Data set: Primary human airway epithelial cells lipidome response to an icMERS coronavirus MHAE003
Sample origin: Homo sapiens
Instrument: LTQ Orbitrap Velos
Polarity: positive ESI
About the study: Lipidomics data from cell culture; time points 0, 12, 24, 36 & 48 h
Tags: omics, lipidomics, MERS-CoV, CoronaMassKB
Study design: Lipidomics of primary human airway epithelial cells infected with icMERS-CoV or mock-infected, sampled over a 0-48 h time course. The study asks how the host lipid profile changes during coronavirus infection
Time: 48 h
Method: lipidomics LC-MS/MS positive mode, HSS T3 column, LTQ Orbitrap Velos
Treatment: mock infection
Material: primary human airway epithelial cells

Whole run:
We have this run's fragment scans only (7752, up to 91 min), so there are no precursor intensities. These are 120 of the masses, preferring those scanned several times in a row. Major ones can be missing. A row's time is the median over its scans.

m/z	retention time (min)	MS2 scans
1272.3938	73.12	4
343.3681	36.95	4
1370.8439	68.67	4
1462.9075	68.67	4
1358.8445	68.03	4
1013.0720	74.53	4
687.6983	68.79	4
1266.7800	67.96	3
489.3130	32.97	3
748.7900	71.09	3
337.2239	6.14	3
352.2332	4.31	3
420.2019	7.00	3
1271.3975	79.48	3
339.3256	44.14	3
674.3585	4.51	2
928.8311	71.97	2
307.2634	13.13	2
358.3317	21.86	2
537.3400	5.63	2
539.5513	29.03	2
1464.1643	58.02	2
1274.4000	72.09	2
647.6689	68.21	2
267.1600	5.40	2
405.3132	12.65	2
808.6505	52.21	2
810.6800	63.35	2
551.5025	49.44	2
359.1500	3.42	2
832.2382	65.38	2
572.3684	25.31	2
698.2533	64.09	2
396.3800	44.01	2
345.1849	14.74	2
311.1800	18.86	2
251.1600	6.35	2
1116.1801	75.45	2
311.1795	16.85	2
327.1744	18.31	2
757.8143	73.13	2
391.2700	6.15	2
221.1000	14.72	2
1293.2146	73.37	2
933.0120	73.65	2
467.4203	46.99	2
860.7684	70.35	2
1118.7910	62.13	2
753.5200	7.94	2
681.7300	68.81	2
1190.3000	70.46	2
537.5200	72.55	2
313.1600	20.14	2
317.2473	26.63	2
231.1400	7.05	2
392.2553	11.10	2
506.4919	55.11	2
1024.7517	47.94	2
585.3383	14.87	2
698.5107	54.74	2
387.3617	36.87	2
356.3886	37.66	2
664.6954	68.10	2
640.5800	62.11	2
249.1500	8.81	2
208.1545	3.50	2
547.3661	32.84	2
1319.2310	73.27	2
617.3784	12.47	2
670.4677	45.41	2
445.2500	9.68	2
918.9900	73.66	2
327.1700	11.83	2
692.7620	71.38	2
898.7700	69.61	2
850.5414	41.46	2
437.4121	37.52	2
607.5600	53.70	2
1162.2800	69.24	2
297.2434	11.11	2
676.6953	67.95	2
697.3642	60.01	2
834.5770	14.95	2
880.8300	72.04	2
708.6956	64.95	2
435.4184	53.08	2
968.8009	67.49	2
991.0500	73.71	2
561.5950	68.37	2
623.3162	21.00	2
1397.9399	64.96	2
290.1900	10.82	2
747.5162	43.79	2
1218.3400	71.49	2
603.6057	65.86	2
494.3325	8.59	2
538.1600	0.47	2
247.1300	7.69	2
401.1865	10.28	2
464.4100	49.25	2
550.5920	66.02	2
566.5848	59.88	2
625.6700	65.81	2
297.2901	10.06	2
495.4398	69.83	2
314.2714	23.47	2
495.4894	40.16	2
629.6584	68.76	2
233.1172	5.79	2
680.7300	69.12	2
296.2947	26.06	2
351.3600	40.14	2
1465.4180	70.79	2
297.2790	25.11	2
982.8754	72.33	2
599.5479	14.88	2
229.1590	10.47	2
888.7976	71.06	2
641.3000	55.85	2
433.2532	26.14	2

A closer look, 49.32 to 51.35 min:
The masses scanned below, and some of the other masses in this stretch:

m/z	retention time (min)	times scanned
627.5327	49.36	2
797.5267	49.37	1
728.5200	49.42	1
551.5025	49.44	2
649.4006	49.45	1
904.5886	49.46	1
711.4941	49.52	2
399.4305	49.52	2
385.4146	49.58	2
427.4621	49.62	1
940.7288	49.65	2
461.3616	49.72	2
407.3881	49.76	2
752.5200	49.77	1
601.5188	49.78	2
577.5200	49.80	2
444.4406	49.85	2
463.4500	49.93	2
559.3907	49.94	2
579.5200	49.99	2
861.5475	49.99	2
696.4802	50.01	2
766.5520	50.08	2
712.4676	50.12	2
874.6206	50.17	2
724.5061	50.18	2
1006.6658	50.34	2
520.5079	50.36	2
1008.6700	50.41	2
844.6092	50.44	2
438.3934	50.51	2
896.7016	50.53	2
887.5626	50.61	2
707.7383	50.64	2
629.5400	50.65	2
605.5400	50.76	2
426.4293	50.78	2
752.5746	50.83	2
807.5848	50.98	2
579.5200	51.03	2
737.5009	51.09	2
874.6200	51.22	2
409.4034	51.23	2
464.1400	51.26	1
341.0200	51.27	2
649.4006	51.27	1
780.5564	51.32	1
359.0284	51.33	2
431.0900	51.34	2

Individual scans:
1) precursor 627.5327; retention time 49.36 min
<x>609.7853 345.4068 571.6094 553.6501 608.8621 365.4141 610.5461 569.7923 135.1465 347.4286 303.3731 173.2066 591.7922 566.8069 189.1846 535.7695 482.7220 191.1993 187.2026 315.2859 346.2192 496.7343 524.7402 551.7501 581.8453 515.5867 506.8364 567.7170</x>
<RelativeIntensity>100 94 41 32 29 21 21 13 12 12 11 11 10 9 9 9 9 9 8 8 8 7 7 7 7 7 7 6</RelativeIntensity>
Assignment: Ion formula C41H71O4+; adduct and structure open. This scan alone may not settle the call.

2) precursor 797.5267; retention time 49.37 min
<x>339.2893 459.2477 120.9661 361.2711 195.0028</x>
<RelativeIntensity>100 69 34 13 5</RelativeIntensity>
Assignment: Tentative composition C42H79NaO10P+.
Peak assignments:
- 195.0028 C3H9NaO6P+
- 339.2893 C21H39O3+
- 361.2711 C21H38NaO3+

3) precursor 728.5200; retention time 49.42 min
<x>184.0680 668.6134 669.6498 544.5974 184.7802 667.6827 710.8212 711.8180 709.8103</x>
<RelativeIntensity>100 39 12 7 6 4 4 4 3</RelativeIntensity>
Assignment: Tentative composition C40H75NO8P+. Much of the strong signal is not assigned to this ion.

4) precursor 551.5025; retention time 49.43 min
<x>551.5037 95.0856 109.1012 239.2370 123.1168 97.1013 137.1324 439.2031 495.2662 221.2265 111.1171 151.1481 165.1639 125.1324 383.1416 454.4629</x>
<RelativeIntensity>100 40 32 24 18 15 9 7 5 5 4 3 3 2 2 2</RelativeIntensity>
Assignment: Ion formula C35H67O4+; adduct and structure open.
Peak assignments:
- 95.0856 C7H11+
- 97.1013 C7H13+
- 109.1012 C8H13+
- 111.1171 C8H15+
- 123.1168 C9H15+
- 125.1324 C9H17+
- 137.1324 C10H17+
- 151.1481 C11H19+
- 165.1639 C12H21+
- 221.2265 C16H29+
- 239.2370 C16H31O+
- 551.5037 C35H67O4+ precursor

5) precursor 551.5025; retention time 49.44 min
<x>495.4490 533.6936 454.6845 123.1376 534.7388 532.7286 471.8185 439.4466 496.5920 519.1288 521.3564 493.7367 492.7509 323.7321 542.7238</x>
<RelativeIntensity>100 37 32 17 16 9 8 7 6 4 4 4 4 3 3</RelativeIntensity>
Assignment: Ion formula C35H67O4+; adduct and structure open. This scan alone may not settle the call.

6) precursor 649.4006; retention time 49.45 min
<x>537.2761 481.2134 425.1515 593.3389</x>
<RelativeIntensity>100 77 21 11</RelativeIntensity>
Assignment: Precursor loses C4H8 to 593.3389. Candidate ion formulas, none certain: C40H58O5P+ 0.20. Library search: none.

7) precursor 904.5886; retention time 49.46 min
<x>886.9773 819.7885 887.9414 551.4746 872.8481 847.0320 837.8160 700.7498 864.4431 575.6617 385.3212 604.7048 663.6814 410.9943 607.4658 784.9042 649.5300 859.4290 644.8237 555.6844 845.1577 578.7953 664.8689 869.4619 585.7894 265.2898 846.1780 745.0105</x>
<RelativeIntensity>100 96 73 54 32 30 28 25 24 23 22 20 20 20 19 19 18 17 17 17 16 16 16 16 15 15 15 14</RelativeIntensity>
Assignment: Tentative composition C47H87NO13P+. Much of the strong signal is not assigned to this ion.

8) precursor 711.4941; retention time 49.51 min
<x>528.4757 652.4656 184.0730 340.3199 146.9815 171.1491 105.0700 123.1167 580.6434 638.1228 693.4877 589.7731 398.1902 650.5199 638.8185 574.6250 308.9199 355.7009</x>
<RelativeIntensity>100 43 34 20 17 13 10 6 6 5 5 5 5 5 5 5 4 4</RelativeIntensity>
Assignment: Low-mass fragments fit 123.1167 C9H15+, 105.0700 C8H9+. No formula scored well. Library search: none.

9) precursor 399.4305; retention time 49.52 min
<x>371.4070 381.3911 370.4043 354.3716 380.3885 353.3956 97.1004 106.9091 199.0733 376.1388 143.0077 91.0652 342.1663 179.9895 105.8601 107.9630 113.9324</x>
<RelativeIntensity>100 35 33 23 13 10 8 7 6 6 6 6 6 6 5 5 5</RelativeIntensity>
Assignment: Precursor loses C2H7N to 354.3716. Low-mass fragments fit 97.1004 C7H13+. No formula scored well. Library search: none.

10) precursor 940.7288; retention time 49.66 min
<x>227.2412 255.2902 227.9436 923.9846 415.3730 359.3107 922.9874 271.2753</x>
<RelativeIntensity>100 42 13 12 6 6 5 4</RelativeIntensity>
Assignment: Ion formula C50H102NO14+; adduct and structure open. This scan alone may not settle the call. Much of the strong signal is not assigned to this ion.

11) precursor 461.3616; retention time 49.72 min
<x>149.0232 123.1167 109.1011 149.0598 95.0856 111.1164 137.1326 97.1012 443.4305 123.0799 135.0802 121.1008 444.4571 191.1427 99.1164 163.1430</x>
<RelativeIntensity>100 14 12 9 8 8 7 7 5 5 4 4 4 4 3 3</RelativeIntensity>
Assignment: Ion C29H49O4+, likely [M+H]+ of C29H48O4; structure open.
Structure candidates for C29H48O4 [M+H]+, most likely first:
- 1-O-decyl 2-O-undecyl benzene-1,2-dicarboxylate, CCCCCCCCCCCOC(=O)c1ccccc1C(=O)OCCCCCCCCCC (0.19)
- 2-henicosoxycarbonylbenzoic acid, CCCCCCCCCCCCCCCCCCCCCOC(=O)c1ccccc1C(=O)O (0.07)
- 1-O-decyl 2-O-(9-methyldecyl) benzene-1,2-dicarboxylate, CCCCCCCCCCOC(=O)c1ccccc1C(=O)OCCCCCCCCC(C)C (0.03)
- something else (0.71)
Peak assignments:
- 95.0856 C7H11+
- 97.1012 C7H13+
- 109.1011 C8H13+
- 111.1164 C8H15+
- 121.1008 C9H13+
- 123.0799 C8H11O+
- 123.1167 C9H15+
- 135.0802 C9H11O+
- 137.1326 C10H17+
- 149.0232 C8H5O3+
- 149.0598 C9H9O2+

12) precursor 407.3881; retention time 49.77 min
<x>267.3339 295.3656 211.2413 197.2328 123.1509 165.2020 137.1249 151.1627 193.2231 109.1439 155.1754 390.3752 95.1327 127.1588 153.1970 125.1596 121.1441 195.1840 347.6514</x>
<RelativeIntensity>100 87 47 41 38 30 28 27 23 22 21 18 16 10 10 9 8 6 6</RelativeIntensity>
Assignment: Ion formula C27H51O2+; adduct and structure open. This scan alone may not settle the call. Much of the strong signal is not assigned to this ion.

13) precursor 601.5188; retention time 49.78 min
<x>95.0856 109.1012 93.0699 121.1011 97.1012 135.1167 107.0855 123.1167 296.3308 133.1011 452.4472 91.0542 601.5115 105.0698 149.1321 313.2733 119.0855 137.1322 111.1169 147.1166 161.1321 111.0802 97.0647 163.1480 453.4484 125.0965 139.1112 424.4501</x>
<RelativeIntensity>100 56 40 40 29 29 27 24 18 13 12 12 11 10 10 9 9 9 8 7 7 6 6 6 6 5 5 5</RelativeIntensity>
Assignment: Ion C39H69O4+, likely [M+H-H2O]+ of C39H70O5; structure open.
Peak assignments:
- 91.0542 C7H7+
- 93.0699 C7H9+
- 95.0856 C7H11+
- 97.0647 C6H9O+
- 97.1012 C7H13+
- 105.0698 C8H9+
- 107.0855 C8H11+
- 109.1012 C8H13+
- 111.0802 C7H11O+
- 111.1169 C8H15+
- 119.0855 C9H11+
- 121.1011 C9H13+
- 123.1167 C9H15+
- 125.0965 C8H13O+
- 133.1011 C10H13+
- 135.1167 C10H15+
- 137.1322 C10H17+
- 139.1112 C9H15O+
- 147.1166 C11H15+
- 149.1321 C11H17+
- 161.1321 C12H17+
- 163.1480 C12H19+
- 313.2733 C19H37O3+

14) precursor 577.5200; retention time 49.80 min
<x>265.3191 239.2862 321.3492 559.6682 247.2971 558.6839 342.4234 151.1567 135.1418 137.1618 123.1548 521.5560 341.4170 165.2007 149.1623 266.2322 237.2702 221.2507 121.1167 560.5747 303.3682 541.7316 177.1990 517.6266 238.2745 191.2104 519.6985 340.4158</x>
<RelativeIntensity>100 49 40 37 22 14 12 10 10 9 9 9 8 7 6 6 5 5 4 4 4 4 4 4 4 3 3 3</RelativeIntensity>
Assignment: Ion formula C37H69O4+; adduct and structure open. This scan alone may not settle the call.

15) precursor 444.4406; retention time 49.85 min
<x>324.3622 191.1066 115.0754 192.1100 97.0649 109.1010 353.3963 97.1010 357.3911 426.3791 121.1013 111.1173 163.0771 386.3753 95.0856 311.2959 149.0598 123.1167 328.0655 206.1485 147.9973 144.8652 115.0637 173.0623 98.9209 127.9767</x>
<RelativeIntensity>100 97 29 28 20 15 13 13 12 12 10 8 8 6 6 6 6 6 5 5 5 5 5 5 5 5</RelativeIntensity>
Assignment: Tentative composition C27H58NO3+.
Peak assignments:
- 95.0856 C7H11+
- 97.0649 C6H9O+
- 97.1010 C7H13+
- 109.1010 C8H13+
- 111.1173 C8H15+
- 115.0754 C6H11O2+
- 121.1013 C9H13+
- 123.1167 C9H15+
- 324.3622 C22H46N+

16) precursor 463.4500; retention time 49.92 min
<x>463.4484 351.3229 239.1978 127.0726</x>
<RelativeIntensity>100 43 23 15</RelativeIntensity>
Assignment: Ion C27H55N6+, likely [M+H]+ of C27H54N6; structure open.
Structure candidates for C27H54N6 [M+H]+, most likely first:
- CC(C)(C)CC(C)(C)Nc1nc(NC(C)(C)CC(C)(C)C)nc(NC(C)(C)CC(C)(C)C)n1 (0.23)
- CCCCCC(C)(C)Nc1nc(NC(C)(C)CCCCC)nc(NC(C)(C)CCCCC)n1 (0.09)
- CCCCC(CC)CNc1nc(NCC(CC)CCCC)nc(NCC(CC)CCCC)n1 (0.07)
- CCCCCC(C)(C)Nc1nc(N)nc(N(C(C)(C)CCCCC)C(C)(C)CCCCC)n1 (0.06)
- something else (0.55)
Peak assignments:
- 239.1978 C11H23N6+
- 351.3229 C19H39N6+
- 463.4484 C27H55N6+ precursor

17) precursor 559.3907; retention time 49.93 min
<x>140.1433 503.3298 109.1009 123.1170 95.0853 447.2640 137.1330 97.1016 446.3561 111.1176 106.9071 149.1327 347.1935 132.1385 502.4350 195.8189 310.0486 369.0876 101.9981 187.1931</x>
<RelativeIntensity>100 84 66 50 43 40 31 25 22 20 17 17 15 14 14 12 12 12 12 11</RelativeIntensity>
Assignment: Precursor loses C4H8 to 503.3298. Low-mass fragments fit 149.1327 C11H17+, 140.1433 C9H18N+, 137.1330 C10H17+, 132.1385 C7H18NO+, 123.1170 C9H15+, 111.1176 C8H15+, 109.1009 C8H13+, 97.1016 C7H13+, 95.0853 C7H11+. No formula scored well. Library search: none.

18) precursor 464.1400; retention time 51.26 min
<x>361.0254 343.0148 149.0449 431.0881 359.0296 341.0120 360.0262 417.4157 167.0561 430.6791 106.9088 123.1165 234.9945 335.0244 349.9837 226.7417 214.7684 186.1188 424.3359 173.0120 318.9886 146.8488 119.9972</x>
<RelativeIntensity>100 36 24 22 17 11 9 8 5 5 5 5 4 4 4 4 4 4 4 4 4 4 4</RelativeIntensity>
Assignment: Candidate ion formulas, none certain: C18H26NO13+ 0.11. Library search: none.

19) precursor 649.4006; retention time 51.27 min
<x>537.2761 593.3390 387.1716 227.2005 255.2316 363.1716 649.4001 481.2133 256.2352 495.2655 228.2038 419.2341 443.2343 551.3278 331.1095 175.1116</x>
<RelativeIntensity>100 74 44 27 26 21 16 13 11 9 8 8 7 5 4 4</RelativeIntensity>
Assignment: Precursor loses C4H8 to 593.3390. Candidate ion formulas, none certain: C40H58O5P+ 0.10. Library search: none.

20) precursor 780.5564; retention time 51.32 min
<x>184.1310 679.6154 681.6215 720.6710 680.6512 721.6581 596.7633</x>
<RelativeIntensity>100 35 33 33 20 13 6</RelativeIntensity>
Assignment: Tentative composition C44H79NO8P+. This scan alone may not settle the call. Much of the strong signal is not assigned to this ion.

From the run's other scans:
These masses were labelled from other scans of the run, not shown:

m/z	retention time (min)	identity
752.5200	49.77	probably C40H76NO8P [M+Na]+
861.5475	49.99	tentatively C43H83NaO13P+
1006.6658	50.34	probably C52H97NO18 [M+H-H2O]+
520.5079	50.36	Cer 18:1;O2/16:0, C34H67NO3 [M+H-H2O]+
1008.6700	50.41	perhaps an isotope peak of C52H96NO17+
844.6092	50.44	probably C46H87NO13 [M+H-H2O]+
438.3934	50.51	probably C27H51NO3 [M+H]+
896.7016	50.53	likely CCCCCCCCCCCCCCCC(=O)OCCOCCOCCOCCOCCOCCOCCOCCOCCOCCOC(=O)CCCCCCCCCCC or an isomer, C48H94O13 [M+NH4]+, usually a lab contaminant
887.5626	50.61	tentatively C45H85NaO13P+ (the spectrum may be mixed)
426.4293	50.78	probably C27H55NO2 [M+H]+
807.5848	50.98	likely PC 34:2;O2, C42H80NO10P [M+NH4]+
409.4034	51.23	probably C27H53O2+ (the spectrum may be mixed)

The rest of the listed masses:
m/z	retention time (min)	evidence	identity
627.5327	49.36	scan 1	probably C41H71O4+
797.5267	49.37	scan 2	tentatively C42H79NaO10P+
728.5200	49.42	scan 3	tentatively C40H75NO8P+ (the spectrum may be mixed)
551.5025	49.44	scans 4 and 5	C35H67O4+
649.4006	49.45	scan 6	unassigned
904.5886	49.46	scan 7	tentatively C47H87NO13P+ (the spectrum may be mixed)
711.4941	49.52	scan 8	unassigned
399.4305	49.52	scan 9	unassigned
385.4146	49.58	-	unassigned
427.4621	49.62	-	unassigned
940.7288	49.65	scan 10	probably C50H102NO14+ (the spectrum may be mixed)
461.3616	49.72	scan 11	probably C29H48O4 [M+H]+
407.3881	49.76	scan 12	probably C27H51O2+ (the spectrum may be mixed)
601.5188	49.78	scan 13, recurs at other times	probably C39H70O5 [M+H-H2O]+ (perhaps background, or a peak's tail)
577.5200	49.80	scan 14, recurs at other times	probably C37H69O4+ (perhaps background, or a peak's tail)
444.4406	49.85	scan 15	tentatively C27H58NO3+
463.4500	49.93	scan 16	probably C27H54N6 [M+H]+
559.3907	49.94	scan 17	unassigned
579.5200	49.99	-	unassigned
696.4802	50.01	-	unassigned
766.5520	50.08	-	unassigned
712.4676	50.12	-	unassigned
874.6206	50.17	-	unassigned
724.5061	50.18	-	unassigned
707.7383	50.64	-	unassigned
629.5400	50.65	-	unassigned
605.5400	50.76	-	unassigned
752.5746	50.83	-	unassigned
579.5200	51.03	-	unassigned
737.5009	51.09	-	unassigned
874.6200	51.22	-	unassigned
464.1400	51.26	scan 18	unassigned
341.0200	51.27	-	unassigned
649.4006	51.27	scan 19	unassigned
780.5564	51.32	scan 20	tentatively C44H79NO8P+ (the spectrum may be mixed)
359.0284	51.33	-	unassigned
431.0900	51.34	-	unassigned